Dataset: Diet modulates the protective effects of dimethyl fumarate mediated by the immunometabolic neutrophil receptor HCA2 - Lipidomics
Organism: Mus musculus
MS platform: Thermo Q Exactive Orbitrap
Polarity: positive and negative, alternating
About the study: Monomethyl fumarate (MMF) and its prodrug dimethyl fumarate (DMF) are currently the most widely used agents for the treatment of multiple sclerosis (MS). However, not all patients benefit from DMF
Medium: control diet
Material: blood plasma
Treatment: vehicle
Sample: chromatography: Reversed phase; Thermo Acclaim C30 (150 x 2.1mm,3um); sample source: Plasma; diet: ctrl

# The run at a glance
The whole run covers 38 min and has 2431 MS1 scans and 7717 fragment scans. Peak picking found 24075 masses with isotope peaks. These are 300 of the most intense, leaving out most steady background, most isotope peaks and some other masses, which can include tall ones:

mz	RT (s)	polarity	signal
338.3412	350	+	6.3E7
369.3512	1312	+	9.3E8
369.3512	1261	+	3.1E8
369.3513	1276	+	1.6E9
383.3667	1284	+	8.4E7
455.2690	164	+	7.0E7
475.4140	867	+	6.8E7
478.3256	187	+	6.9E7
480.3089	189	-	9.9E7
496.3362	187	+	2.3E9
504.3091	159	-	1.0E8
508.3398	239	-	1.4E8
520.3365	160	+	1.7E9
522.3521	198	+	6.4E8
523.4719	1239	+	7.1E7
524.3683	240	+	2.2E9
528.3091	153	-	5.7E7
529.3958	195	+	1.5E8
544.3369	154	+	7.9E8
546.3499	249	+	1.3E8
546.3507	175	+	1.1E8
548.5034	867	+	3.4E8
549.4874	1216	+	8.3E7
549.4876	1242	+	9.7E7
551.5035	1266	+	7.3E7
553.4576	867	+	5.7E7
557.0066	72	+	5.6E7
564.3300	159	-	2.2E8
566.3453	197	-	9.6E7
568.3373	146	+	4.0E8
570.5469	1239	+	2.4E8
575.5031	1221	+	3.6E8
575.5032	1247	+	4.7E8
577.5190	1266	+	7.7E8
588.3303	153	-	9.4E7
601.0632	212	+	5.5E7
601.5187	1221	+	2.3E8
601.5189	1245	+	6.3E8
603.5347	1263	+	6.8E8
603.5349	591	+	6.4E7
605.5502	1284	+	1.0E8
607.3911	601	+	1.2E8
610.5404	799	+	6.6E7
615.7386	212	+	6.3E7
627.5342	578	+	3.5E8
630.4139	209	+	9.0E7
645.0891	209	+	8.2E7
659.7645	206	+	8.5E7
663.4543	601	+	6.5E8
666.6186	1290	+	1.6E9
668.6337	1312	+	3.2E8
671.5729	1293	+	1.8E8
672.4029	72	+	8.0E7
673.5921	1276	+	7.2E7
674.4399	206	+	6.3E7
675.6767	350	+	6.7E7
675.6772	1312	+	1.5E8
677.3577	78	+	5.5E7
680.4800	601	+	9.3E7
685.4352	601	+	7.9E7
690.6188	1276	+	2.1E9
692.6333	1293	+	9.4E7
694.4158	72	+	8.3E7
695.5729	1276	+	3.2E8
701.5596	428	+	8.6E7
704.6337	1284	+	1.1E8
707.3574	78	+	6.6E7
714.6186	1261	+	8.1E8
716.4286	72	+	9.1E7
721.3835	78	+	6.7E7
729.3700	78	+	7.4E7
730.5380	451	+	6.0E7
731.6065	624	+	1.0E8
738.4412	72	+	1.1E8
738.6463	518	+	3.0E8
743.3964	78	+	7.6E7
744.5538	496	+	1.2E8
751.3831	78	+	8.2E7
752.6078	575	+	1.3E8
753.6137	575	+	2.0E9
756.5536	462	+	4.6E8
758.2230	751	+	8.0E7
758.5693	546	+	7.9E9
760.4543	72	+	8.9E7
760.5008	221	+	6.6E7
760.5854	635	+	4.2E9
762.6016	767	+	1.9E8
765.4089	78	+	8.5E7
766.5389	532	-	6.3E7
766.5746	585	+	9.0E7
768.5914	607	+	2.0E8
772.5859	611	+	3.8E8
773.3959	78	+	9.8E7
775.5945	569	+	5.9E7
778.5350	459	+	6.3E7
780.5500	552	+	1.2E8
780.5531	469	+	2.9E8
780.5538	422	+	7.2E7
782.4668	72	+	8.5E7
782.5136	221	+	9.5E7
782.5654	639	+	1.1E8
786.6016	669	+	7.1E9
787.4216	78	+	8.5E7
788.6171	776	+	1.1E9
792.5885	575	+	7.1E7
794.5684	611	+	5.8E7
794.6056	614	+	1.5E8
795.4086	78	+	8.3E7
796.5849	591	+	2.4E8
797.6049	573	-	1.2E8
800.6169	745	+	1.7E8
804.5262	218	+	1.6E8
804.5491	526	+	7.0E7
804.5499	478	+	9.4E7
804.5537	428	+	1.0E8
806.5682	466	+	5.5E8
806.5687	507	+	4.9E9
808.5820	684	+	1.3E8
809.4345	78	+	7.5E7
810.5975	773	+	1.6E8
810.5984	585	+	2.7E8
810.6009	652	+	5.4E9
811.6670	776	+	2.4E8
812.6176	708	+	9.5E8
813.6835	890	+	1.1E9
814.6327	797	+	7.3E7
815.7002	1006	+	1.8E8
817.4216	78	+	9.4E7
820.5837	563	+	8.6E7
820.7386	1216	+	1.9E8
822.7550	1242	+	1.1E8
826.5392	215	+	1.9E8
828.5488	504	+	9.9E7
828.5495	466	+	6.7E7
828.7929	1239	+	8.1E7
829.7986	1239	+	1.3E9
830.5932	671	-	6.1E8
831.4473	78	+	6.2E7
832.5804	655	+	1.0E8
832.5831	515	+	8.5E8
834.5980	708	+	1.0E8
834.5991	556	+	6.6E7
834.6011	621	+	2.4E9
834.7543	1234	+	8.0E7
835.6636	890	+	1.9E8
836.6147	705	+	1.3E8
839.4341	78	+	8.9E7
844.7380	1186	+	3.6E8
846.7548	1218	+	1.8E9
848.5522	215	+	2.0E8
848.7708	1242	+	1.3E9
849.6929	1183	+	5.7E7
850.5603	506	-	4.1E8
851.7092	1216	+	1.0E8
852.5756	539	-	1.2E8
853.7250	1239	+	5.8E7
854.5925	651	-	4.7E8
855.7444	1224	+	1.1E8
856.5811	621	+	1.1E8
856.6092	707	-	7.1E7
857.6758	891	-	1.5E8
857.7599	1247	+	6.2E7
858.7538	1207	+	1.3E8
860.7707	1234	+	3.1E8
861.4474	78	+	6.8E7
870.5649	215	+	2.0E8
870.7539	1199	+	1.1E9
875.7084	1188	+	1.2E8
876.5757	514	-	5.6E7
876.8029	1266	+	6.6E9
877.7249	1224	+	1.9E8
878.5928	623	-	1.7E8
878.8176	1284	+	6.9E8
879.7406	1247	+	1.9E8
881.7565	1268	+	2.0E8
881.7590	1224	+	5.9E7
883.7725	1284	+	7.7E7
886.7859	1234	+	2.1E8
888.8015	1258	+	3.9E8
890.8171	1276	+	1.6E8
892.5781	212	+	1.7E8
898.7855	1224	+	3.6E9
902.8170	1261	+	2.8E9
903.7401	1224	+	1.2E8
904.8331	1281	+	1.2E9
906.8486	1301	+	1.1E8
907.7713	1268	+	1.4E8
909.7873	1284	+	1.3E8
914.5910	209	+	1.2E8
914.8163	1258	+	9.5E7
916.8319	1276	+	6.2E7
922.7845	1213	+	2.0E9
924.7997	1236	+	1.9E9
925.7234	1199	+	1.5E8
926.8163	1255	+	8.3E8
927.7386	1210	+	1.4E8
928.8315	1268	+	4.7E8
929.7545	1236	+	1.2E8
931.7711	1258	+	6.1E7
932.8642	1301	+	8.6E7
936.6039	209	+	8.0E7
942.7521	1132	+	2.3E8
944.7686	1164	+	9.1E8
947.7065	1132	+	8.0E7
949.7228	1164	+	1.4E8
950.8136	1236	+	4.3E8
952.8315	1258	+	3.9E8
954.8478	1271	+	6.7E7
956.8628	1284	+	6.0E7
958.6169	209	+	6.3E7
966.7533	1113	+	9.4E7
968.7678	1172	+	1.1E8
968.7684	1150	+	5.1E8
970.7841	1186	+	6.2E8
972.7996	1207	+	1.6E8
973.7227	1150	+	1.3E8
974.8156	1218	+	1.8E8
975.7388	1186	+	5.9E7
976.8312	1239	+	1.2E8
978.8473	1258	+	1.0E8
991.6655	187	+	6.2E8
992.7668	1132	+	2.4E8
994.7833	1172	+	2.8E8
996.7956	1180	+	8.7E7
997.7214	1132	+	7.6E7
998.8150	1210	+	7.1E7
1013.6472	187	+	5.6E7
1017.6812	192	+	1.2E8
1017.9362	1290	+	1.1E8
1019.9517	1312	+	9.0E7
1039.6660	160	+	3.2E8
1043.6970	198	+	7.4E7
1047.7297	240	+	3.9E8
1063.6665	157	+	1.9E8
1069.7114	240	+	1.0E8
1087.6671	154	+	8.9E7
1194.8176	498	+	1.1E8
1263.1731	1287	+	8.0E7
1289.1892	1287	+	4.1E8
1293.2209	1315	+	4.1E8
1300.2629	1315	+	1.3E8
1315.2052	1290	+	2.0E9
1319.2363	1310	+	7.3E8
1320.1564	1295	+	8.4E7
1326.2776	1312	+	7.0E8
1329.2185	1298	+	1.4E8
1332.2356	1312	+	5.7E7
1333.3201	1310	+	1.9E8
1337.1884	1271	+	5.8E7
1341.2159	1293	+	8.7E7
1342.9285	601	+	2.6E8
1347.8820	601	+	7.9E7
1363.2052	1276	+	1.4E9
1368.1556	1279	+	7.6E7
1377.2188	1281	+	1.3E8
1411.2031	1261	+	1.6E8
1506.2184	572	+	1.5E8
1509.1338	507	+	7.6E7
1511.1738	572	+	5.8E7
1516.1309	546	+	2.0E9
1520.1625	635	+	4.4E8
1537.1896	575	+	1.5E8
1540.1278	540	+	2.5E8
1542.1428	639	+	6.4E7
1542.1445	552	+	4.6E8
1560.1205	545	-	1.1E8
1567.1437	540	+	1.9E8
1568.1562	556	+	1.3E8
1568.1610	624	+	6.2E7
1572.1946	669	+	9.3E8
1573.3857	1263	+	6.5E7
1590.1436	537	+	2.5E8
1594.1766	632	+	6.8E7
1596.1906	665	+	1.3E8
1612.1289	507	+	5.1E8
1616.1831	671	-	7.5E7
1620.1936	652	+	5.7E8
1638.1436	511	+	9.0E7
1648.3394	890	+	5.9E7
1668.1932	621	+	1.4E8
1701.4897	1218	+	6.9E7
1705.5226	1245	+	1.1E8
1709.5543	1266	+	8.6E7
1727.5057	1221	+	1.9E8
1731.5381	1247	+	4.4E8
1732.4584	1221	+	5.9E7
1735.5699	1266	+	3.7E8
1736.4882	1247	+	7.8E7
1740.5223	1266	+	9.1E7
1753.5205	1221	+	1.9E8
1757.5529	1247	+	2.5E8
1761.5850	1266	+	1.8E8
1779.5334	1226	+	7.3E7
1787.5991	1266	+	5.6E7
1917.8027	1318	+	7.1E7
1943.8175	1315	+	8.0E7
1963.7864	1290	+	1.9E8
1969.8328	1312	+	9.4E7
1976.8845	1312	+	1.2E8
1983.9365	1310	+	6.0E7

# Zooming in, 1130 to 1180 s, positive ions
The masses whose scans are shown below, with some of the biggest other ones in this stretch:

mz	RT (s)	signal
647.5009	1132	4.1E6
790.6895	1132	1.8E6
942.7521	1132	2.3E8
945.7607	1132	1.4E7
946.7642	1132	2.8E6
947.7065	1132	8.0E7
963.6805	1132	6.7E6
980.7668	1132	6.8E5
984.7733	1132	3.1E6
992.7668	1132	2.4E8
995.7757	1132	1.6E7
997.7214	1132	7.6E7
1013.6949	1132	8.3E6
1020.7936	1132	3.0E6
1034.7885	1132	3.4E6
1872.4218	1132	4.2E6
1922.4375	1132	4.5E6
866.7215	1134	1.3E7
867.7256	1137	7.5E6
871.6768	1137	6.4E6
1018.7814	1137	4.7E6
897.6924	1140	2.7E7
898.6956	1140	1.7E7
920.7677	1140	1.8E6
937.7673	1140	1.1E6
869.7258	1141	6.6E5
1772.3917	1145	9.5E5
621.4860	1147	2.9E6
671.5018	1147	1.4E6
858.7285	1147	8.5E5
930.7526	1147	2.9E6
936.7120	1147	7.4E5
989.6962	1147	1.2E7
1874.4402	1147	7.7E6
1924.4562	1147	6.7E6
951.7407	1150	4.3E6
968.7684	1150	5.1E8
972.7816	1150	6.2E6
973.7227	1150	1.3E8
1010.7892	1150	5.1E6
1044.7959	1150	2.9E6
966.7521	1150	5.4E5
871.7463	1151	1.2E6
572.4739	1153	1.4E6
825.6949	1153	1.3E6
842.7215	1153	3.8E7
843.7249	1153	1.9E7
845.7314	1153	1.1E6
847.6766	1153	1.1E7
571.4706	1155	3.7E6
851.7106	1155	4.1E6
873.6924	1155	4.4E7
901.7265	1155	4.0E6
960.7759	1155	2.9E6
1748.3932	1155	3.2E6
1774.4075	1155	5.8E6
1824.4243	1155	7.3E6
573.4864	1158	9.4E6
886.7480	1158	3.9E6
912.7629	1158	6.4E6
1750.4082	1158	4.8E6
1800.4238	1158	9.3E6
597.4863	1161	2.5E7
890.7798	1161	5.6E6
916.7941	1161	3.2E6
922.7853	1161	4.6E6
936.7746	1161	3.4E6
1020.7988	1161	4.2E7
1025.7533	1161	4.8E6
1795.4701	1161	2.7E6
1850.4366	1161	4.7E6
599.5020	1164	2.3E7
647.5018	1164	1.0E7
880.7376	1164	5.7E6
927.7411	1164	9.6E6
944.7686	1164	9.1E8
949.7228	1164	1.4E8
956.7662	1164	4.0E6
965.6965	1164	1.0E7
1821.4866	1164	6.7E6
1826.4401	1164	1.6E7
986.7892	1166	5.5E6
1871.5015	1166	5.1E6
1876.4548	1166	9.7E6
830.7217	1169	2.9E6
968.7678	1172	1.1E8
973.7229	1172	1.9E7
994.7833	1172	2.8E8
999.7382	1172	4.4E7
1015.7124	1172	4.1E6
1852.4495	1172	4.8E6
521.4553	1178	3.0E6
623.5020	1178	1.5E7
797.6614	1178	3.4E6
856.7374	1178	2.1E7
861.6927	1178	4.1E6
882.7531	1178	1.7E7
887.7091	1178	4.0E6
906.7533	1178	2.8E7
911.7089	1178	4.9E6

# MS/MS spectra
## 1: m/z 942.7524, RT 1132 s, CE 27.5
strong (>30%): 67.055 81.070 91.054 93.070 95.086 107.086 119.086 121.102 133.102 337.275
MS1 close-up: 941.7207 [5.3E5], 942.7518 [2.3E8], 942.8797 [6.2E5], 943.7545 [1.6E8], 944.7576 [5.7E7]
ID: C61H100NO6+; most likely C61H96O6 as [M+NH4]+. No structure assigned. Likely class: Glycerolipids.
Assigned peaks: 67.055 C5H7+ | 81.070 C6H9+ | 91.054 C7H7+ | 93.070 C7H9+ | 95.086 C7H11+ | 107.086 C8H11+ | 119.086 C9H11+ | 121.102 C9H13+ | 133.102 C10H13+ | 337.275 C21H37O3+

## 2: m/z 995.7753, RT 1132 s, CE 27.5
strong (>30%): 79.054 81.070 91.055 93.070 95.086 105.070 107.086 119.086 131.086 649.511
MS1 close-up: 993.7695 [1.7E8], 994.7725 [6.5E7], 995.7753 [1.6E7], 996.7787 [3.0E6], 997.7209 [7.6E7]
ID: Small ions: 131.086 C10H11+, 119.086 C9H11+, 107.086 C8H11+, 105.070 C8H9+, 95.086 C7H11+, 93.070 C7H9+, 91.055 C7H7+, 81.070 C6H9+, 79.054 C6H7+. Formula: undetermined. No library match.

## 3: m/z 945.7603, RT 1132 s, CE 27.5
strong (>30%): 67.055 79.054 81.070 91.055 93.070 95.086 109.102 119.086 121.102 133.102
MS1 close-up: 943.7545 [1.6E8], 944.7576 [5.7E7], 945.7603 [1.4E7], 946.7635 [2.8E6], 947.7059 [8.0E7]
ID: Small ions: 133.102 C10H13+, 121.102 C9H13+, 119.086 C9H11+, 109.102 C8H13+, 95.086 C7H11+, 93.070 C7H9+, 91.055 C7H7+, 81.070 C6H9+, 79.054 C6H7+, 67.055 C5H7+. Formula: undetermined. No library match.

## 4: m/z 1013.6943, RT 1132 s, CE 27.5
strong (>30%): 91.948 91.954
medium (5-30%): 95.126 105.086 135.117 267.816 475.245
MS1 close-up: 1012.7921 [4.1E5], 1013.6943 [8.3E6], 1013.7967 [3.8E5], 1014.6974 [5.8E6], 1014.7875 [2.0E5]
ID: Tentative composition C65H98KO6+. This ion alone may not settle the call. Much of the strong signal is not assigned to this ion.

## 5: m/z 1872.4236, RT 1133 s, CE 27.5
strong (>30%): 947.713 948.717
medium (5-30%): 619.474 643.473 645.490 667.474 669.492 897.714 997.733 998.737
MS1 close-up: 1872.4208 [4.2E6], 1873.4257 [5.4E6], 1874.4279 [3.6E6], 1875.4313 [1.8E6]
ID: Comes out with scan 1, and the two masses fit one molecule, C61H96O6, as [M+NH4]+ there and [2M+Na]+ here. That would make the ion C122H192NaO12+.

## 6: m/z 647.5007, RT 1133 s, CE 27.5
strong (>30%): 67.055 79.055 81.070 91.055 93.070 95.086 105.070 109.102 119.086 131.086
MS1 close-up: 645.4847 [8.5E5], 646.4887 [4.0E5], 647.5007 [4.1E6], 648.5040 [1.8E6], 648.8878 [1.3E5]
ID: C43H67O4+; most likely C43H68O5 as [M+H-H2O]+. No structure assigned.
Assigned peaks: 67.055 C5H7+ | 79.055 C6H7+ | 81.070 C6H9+ | 91.055 C7H7+ | 93.070 C7H9+ | 95.086 C7H11+ | 105.070 C8H9+ | 109.102 C8H13+ | 119.086 C9H11+ | 131.086 C10H11+

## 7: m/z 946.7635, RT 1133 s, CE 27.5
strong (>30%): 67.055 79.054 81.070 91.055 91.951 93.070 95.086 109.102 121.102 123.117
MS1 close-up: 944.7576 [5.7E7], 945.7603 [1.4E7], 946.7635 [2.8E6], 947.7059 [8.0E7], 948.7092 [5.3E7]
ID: Small ions: 123.117 C9H15+, 121.102 C9H13+, 109.102 C8H13+, 95.086 C7H11+, 93.070 C7H9+, 91.055 C7H7+, 81.070 C6H9+, 79.054 C6H7+, 67.055 C5H7+. Formula: undetermined. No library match.

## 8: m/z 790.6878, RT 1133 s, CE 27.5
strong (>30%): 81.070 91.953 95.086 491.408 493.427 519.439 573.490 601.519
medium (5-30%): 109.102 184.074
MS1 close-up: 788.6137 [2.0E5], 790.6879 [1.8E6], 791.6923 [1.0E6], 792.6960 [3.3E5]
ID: Lipid: TG 46:3 (C49H88O6, [M+NH4]+).
Assigned peaks: 81.070 C6H9+ | 95.086 C7H11+ | 109.102 C8H13+ | 491.408 C31H55O4+ | 493.427 C31H57O4+ | 519.439 C33H59O4+ | 573.490 C37H65O4+ | 601.519 C39H69O4+ (loss of C10H23NO2)

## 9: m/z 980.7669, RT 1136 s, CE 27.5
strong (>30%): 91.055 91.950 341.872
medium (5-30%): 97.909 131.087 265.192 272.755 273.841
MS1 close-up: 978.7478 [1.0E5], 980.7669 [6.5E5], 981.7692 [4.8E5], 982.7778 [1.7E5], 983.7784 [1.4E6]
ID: Small ions: 131.087 C10H11+, 91.055 C7H7+. Formula: undetermined. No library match.

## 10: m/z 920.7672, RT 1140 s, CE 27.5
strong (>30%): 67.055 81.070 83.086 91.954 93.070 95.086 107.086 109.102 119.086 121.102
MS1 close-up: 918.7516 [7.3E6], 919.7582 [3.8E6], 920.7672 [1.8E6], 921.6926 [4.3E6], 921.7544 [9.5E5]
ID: Tentative composition C59H102NO6+.
Assigned peaks: 67.055 C5H7+ | 81.070 C6H9+ | 83.086 C6H11+ | 93.070 C7H9+ | 95.086 C7H11+ | 107.086 C8H11+ | 109.102 C8H13+ | 119.086 C9H11+ | 121.102 C9H13+

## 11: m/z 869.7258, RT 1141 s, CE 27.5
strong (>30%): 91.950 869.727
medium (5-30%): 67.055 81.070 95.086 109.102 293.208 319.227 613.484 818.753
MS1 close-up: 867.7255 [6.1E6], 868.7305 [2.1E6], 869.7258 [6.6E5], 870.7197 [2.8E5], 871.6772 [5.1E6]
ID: Small ions: 109.102 C8H13+, 95.086 C7H11+, 81.070 C6H9+, 67.055 C5H7+. Formula: undetermined. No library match.

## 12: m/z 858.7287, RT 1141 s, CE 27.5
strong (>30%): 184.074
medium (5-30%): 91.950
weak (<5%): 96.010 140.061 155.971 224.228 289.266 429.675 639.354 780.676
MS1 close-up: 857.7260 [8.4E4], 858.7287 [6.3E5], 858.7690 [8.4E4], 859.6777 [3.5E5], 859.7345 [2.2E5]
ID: Level 3: PC O-42:1 | C50H100NO7P | [M+H]+. Only the total of carbons and double bonds is known.
Assigned peaks: 184.074 C5H15NO4P+

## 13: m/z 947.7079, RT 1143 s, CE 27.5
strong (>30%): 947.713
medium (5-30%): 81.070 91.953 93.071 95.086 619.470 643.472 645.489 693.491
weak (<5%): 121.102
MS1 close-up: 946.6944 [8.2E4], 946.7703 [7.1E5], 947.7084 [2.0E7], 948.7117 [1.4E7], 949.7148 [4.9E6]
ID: Appears at about the same time as scan 1, and the two masses fit one molecule, C61H96O6, as [M+NH4]+ there and [M+Na]+ here. That would make the ion C61H96NaO6+.
Assigned peaks: 81.070 C6H9+ | 93.071 C7H9+ | 95.086 C7H11+ | 121.102 C9H13+ | 947.713 precursor

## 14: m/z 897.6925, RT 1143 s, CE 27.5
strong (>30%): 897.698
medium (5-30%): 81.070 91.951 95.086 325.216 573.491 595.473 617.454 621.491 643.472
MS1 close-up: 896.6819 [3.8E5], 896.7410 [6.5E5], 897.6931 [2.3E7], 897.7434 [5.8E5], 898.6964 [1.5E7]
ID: C57H94NaO6+; most likely C57H94O6 as [M+Na]+. No structure assigned. Likely class: Glycerolipids.
Assigned peaks: 81.070 C6H9+ | 95.086 C7H11+ | 897.698 precursor

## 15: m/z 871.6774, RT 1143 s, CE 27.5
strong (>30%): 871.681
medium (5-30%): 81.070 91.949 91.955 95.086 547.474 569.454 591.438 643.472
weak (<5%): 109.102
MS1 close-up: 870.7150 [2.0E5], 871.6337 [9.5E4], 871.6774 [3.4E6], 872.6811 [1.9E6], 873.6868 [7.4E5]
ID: Composition C55H92NaO6+; not identified further. Likely class: Glycerolipids. This ion alone may not settle the call.
Assigned peaks: 81.070 C6H9+ | 95.086 C7H11+ | 109.102 C8H13+ | 643.472 C41H64NaO4+ | 871.681 precursor

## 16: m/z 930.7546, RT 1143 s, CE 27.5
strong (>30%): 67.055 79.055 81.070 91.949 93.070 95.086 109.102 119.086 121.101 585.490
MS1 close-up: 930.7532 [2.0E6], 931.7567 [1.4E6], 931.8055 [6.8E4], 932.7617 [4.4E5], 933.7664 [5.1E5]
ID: Tentative composition C60H100NO6+.
Assigned peaks: 67.055 C5H7+ | 79.055 C6H7+ | 81.070 C6H9+ | 93.070 C7H9+ | 95.086 C7H11+ | 109.102 C8H13+ | 119.086 C9H11+ | 121.101 C9H13+ | 585.490 C38H65O4+

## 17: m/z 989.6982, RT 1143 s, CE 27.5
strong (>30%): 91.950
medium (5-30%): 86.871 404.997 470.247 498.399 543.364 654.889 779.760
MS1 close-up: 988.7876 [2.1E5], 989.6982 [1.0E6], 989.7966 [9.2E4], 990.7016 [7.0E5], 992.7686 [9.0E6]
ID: Tentative composition C63H98KO6+. This ion alone may not settle the call. Much of the strong signal is not assigned to this ion.

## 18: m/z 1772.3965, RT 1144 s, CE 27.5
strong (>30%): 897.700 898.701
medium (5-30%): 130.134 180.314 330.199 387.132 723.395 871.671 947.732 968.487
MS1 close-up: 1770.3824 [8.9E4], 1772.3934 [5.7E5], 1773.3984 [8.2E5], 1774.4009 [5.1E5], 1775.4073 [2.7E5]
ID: Comes out with scan 14, and the two masses fit one molecule, C57H94O6, as [M+Na]+ there and [2M+Na]+ here. The ion is then C114H188NaO12+.

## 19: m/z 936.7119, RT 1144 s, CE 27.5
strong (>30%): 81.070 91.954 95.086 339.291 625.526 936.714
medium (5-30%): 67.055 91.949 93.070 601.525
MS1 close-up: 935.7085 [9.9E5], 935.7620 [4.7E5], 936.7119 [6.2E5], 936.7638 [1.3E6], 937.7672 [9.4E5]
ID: Small ions: 95.086 C7H11+, 93.070 C7H9+, 81.070 C6H9+, 67.055 C5H7+. Formula: undetermined. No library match. The spectrum may be mixed.

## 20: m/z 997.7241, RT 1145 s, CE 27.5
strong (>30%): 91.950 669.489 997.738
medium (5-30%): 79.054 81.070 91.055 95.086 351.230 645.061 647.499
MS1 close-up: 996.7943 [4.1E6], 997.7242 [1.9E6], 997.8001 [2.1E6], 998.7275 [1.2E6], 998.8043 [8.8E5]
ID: This mass peaks at the same time as that of scan 4, and the two masses fit one molecule, C65H98O6, as [M+K]+ there and [M+Na]+ here. So this ion is probably C65H98NaO6+.
Assigned peaks: 79.054 C6H7+ | 81.070 C6H9+ | 91.055 C7H7+ | 95.086 C7H11+ | 351.230 C22H32NaO2+ | 647.499 C41H68NaO4+ | 997.738 precursor

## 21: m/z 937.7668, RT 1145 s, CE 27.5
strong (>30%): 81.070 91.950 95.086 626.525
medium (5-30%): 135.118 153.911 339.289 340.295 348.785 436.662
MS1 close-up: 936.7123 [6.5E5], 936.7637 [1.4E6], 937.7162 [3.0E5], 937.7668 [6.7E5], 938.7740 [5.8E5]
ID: Small ions: 135.118 C10H15+, 95.086 C7H11+, 81.070 C6H9+. Formula: undetermined. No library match.

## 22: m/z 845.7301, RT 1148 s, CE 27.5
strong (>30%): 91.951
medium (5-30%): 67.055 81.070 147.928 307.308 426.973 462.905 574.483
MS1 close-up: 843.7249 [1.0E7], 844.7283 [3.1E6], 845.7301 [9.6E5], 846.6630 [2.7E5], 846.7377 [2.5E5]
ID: Small ions: 81.070 C6H9+, 67.055 C5H7+. Formula: undetermined. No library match.

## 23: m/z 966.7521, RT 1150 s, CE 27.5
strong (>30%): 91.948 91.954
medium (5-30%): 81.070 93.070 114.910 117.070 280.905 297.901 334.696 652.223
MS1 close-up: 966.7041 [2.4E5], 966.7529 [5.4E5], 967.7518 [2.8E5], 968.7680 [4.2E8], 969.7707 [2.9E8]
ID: Tentative composition C63H100NO6+. Much of the strong signal is not assigned to this ion.

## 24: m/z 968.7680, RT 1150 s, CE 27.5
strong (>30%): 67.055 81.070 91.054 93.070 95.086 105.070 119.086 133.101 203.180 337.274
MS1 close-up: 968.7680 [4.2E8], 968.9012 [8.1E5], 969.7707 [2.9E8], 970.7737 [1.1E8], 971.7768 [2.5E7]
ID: Appears at about the same time as scan 17, and the two masses fit one molecule, C63H98O6, as [M+K]+ there and [M+NH4]+ here. Level 3: TG 60:12 | C63H98O6 | [M+NH4]+.
Assigned peaks: 67.055 C5H7+ | 81.070 C6H9+ | 91.054 C7H7+ | 93.070 C7H9+ | 95.086 C7H11+ | 105.070 C8H9+ | 119.086 C9H11+ | 133.101 C10H13+ | 203.180 C15H23+ | 337.274 C21H37O3+

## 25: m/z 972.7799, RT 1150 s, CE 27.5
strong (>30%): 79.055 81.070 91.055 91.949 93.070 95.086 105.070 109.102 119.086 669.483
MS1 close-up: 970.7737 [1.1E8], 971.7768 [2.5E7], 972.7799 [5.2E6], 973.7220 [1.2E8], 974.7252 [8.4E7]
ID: Small ions: 119.086 C9H11+, 109.102 C8H13+, 105.070 C8H9+, 95.086 C7H11+, 93.070 C7H9+, 91.055 C7H7+, 81.070 C6H9+, 79.055 C6H7+. Formula: undetermined. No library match.

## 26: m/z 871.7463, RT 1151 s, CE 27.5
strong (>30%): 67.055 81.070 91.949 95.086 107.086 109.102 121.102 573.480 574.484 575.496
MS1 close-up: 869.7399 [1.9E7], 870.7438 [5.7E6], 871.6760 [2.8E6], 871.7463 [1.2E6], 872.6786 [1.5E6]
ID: Tentative composition C54H99N2O6+. This ion alone may not settle the call. The spectrum may be mixed.
Assigned peaks: 67.055 C5H7+ | 81.070 C6H9+ | 95.086 C7H11+ | 107.086 C8H11+ | 109.102 C8H13+ | 121.102 C9H13+ | 574.484 C36H64NO4+ | 575.496 C32H67N2O6+

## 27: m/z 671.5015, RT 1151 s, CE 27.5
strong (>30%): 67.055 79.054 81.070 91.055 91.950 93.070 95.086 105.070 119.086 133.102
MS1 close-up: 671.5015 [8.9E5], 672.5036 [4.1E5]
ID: Tentative composition C45H67O4+. This scan alone may not settle the call.
Assigned peaks: 67.055 C5H7+ | 79.054 C6H7+ | 81.070 C6H9+ | 91.055 C7H7+ | 93.070 C7H9+ | 95.086 C7H11+ | 105.070 C8H9+ | 119.086 C9H11+ | 133.102 C10H13+

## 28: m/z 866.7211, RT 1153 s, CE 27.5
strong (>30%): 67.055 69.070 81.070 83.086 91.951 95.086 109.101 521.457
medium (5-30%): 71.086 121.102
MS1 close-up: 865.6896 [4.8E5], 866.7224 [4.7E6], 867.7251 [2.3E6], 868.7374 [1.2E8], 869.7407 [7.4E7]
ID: C55H96NO6+; most likely C55H92O6 as [M+NH4]+. No structure assigned. Likely class: Glycerolipids.
Assigned peaks: 67.055 C5H7+ | 69.070 C5H9+ | 71.086 C5H11+ | 81.070 C6H9+ | 83.086 C6H11+ | 95.086 C7H11+ | 109.101 C8H13+ | 121.102 C9H13+ | 521.457 C33H61O4+

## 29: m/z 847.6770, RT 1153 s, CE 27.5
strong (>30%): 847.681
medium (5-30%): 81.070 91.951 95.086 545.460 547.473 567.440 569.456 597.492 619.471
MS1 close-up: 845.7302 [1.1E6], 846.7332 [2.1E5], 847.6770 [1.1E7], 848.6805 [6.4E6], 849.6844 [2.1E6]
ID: C53H92NaO6+; most likely C53H92O6 as [M+Na]+. No structure assigned. Likely class: Glycerolipids.
Assigned peaks: 81.070 C6H9+ | 95.086 C7H11+ | 619.471 C39H64NaO4+ | 847.681 precursor

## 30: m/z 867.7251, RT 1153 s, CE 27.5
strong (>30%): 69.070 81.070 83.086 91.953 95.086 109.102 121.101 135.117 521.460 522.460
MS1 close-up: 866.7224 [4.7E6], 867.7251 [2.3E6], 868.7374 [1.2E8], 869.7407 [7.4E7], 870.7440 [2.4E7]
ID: Tentative composition C55H96NO6+. Likely class: Glycerolipids. What was isolated is the M+1 isotope of that ion.

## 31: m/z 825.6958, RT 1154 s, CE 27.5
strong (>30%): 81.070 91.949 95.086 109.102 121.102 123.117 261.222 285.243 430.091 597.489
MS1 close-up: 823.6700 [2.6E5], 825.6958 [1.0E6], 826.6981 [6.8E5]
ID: Comes out with scan 29, and the two masses fit one molecule, C53H92O6, as [M+Na]+ there and [M+H]+ here. So this ion is probably C53H93O6+.
Assigned peaks: 81.070 C6H9+ | 95.086 C7H11+ | 109.102 C8H13+ | 121.102 C9H13+ | 123.117 C9H15+ | 261.222 C18H29O+ | 285.243 C17H33O3+ | 597.489 C39H65O4+

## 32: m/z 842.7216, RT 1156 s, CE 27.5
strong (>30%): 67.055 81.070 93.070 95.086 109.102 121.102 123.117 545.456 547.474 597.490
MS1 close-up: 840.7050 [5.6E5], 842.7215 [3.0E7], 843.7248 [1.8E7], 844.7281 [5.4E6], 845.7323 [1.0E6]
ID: Comes out with scan 29, and together they fit one molecule, C53H92O6, as [M+Na]+ there and [M+NH4]+ here. [M+NH4]+ of TG 50:5, C53H92O6 (rule-based lipid annotation). Only the total of carbons and double bonds is known.
Assigned peaks: 67.055 C5H7+ | 81.070 C6H9+ | 93.070 C7H9+ | 95.086 C7H11+ | 109.102 C8H13+ | 121.102 C9H13+ | 123.117 C9H15+ | 545.456 C35H61O4+ | 547.474 C35H63O4+ | 597.490 C39H65O4+

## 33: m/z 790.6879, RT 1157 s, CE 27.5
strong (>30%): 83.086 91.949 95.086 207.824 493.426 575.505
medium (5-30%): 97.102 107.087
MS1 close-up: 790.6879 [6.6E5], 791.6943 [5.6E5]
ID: Tentative composition C49H92NO6+. This scan alone may not settle the call.
Assigned peaks: 83.086 C6H11+ | 95.086 C7H11+ | 97.102 C7H13+ | 493.426 C31H57O4+ | 575.505 C37H67O4+

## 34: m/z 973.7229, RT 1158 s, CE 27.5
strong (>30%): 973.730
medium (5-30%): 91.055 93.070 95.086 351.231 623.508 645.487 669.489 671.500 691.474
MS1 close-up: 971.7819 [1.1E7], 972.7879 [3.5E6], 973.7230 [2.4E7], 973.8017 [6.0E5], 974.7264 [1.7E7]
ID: Comes out with scan 24, and the two masses fit one molecule, C63H98O6, as [M+NH4]+ there and [M+Na]+ here. The ion is then C63H98NaO6+.
Assigned peaks: 91.055 C7H7+ | 93.070 C7H9+ | 95.086 C7H11+ | 973.730 precursor

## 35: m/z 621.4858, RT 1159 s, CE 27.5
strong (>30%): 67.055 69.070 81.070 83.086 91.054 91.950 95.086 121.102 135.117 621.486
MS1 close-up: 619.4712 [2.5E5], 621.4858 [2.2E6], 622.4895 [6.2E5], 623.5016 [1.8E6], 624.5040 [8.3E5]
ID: Small ions: 135.117 C10H15+, 121.102 C9H13+, 95.086 C7H11+, 91.054 C7H7+, 83.086 C6H11+, 81.070 C6H9+, 69.070 C5H9+, 67.055 C5H7+. Formula: undetermined. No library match.

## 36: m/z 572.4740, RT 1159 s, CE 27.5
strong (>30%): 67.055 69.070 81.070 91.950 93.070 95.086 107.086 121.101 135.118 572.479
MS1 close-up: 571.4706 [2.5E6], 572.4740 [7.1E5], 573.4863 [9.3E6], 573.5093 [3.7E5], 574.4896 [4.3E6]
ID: Tentative composition C37H63O4+.

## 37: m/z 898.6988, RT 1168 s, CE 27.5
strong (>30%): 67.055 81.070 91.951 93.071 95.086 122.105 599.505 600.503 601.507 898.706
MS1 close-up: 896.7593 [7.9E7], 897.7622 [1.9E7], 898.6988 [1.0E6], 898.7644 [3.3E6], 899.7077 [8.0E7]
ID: Small ions: 95.086 C7H11+, 93.071 C7H9+, 81.070 C6H9+, 67.055 C5H7+. Formula: undetermined. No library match. The spectrum may be mixed.

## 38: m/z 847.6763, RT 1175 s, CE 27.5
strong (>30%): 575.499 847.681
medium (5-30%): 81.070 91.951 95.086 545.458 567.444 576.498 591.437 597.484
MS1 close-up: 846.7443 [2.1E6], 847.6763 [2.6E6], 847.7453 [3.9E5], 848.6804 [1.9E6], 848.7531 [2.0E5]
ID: This mass peaks at the same time as that of scan 32, and together they fit one molecule, C53H92O6, as [M+NH4]+ there and [M+Na]+ here. That would make the ion C53H92NaO6+.
Assigned peaks: 81.070 C6H9+ | 95.086 C7H11+ | 575.499 C35H68NaO4+ | 591.437 C37H60NaO4+ | 597.484 C37H66NaO4+ | 847.681 precursor

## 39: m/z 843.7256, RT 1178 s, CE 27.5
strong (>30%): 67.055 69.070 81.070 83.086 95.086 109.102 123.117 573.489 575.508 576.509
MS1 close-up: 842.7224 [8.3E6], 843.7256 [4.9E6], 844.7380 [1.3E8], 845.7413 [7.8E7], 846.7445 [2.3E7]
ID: Tentative composition C53H96NO6+.

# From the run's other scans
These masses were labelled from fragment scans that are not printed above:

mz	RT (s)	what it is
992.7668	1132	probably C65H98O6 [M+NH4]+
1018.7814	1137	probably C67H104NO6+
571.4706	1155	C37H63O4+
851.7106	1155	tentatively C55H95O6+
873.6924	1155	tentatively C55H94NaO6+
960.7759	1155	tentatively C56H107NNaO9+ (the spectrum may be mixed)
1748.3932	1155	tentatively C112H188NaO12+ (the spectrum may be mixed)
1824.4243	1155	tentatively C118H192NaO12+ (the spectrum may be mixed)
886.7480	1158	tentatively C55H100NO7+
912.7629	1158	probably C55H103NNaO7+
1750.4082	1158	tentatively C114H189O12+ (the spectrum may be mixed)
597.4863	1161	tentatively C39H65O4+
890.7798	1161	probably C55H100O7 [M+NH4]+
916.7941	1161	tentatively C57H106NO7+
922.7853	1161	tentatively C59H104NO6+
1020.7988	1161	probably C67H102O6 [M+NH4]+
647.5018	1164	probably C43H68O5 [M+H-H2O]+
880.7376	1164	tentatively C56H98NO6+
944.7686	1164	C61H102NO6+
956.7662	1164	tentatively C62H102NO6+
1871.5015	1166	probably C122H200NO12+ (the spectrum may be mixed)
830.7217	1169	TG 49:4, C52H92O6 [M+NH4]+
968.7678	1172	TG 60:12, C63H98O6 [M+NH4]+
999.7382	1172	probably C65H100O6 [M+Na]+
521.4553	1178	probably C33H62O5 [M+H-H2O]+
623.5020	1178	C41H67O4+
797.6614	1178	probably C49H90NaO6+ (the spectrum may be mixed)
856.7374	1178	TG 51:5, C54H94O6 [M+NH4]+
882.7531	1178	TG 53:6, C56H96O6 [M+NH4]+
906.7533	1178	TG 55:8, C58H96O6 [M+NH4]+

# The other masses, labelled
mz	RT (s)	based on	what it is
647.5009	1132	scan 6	probably C43H68O5 [M+H-H2O]+
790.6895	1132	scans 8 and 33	TG 46:3, C49H88O6 [M+NH4]+
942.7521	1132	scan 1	probably C61H96O6 [M+NH4]+
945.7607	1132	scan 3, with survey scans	probably an isotope peak of 942.7521
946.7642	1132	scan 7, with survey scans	probably an isotope peak of 942.7521
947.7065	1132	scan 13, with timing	probably [M+Na]+ of the molecule that gives 942.7521 (C61H96O6)
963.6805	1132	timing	probably [M+K]+ of the molecule that gives 942.7521 (C61H96O6)
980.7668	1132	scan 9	no label
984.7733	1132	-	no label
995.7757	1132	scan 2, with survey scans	probably an isotope peak of 992.7668
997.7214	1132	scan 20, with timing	probably [M+Na]+ of the molecule that gives 992.7668 (C65H98O6)
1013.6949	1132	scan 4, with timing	probably [M+K]+ of the molecule that gives 992.7668 (C65H98O6)
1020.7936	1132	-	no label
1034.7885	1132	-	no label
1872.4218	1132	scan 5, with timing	probably [2M+Na]+ of the molecule that gives 942.7521 (C61H96O6)
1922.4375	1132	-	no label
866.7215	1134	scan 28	probably C55H92O6 [M+NH4]+
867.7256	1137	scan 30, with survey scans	probably an isotope peak of 866.7215
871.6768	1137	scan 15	probably C55H92NaO6+
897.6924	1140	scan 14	probably C57H94O6 [M+Na]+
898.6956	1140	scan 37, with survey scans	probably an isotope peak of 897.6924
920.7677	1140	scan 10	tentatively C59H102NO6+
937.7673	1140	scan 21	no label
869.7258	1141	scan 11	no label
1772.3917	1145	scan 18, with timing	probably [2M+Na]+ of the molecule that gives 897.6924 (C57H94O6)
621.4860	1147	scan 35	no label
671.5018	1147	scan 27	tentatively C45H67O4+
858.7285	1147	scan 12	PC O-42:1, C50H100NO7P [M+H]+
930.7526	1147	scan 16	tentatively C60H100NO6+
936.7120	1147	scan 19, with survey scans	probably an isotope peak of 935.7083
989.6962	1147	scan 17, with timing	probably [M+K]+ of the molecule that gives 968.7684 (TG 60:12)
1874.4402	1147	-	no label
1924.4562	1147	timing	probably [2M+Na]+ of the molecule that gives 968.7684 (TG 60:12)
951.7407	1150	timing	probably [M+H]+ of the molecule that gives 968.7684 (TG 60:12)
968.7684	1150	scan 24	TG 60:12, C63H98O6 [M+NH4]+
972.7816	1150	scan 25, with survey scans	probably an isotope peak of 968.7684
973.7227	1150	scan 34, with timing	probably [M+Na]+ of the molecule that gives 968.7684 (TG 60:12)
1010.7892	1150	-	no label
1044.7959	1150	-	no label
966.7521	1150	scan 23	tentatively C63H100NO6+ (the spectrum may be mixed)
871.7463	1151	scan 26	tentatively C54H99N2O6+ (the spectrum may be mixed)
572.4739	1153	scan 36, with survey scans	probably an isotope peak of 571.4706
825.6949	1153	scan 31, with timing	probably [M+H]+ of the molecule that gives 842.7215 (TG 50:5)
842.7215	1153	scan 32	TG 50:5, C53H92O6 [M+NH4]+
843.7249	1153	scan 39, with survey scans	probably an isotope peak of 842.7215
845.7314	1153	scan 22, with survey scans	probably an isotope peak of 842.7215
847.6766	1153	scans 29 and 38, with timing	probably [M+Na]+ of the molecule that gives 842.7215 (TG 50:5)
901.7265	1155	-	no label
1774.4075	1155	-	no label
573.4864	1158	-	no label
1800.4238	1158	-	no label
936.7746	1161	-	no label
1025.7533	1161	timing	probably [M+Na]+ of the molecule that gives 1020.7988 (C67H102O6)
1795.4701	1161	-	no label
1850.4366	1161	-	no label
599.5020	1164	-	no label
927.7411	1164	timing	probably [M+H]+ of the molecule that gives 944.7686 (C61H98O6)
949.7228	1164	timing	probably [M+Na]+ of the molecule that gives 944.7686 (C61H98O6)
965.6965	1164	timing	probably [M+K]+ of the molecule that gives 944.7686 (C61H98O6)
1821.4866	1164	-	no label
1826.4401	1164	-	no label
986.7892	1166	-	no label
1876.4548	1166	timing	probably [2M+Na]+ of the molecule that gives 944.7686 (C61H98O6)
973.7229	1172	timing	probably [M+Na]+ of the molecule that gives 968.7678 (TG 60:12)
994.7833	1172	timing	probably [M+NH4]+ of the molecule that gives 999.7382 (C65H100O6)
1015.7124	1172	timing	probably [M+K]+ of the molecule that gives 999.7382 (C65H100O6)
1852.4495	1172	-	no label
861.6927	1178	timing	probably [M+Na]+ of the molecule that gives 856.7374 (TG 51:5)
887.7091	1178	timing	probably [M+Na]+ of the molecule that gives 882.7531 (TG 53:6)
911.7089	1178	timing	probably [M+Na]+ of the molecule that gives 906.7533 (TG 55:8)

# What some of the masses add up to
- At 1132 s, 4 masses probably come from one molecule, C61H96O6: 942.7521 [M+NH4]+, 947.7065 [M+Na]+, 963.6805 [M+K]+ and 1872.4218 [2M+Na]+.
- At 1132 s, 3 masses probably come from one molecule, C65H98O6: 992.7668 [M+NH4]+, 997.7214 [M+Na]+ and 1013.6949 [M+K]+.
- At 1140 s, 2 masses probably come from one molecule, C57H94O6: 897.6924 [M+Na]+ and 1772.3917 [2M+Na]+.
- At 1150 s, 5 masses probably come from one molecule, TG 60:12 (C63H98O6): 968.7684 [M+NH4]+, 951.7407 [M+H]+, 973.7227 [M+Na]+, 989.6962 [M+K]+ and 1924.4562 [2M+Na]+.
- At 1153 s, 3 masses probably come from one molecule, TG 50:5 (C53H92O6): 842.7215 [M+NH4]+, 825.6949 [M+H]+ and 847.6766 [M+Na]+.
- At 1161 s, 2 masses probably come from one molecule, C67H102O6: 1020.7988 [M+NH4]+ and 1025.7533 [M+Na]+.
- At 1164 s, 5 masses probably come from one molecule, C61H98O6: 944.7686 [M+NH4]+, 927.7411 [M+H]+, 949.7228 [M+Na]+, 965.6965 [M+K]+ and 1876.4548 [2M+Na]+.
- At 1172 s, 2 masses probably come from one molecule, TG 60:12 (C63H98O6): 968.7678 [M+NH4]+ and 973.7229 [M+Na]+.
- At 1172 s, 3 masses probably come from one molecule, C65H100O6: 999.7382 [M+Na]+, 994.7833 [M+NH4]+ and 1015.7124 [M+K]+.
- At 1178 s, 2 masses probably come from one molecule, TG 55:8 (C58H96O6): 906.7533 [M+NH4]+ and 911.7089 [M+Na]+.
- At 1178 s, 2 masses probably come from one molecule, TG 51:5 (C54H94O6): 856.7374 [M+NH4]+ and 861.6927 [M+Na]+.
- At 1178 s, 2 masses probably come from one molecule, TG 53:6 (C56H96O6): 882.7531 [M+NH4]+ and 887.7091 [M+Na]+.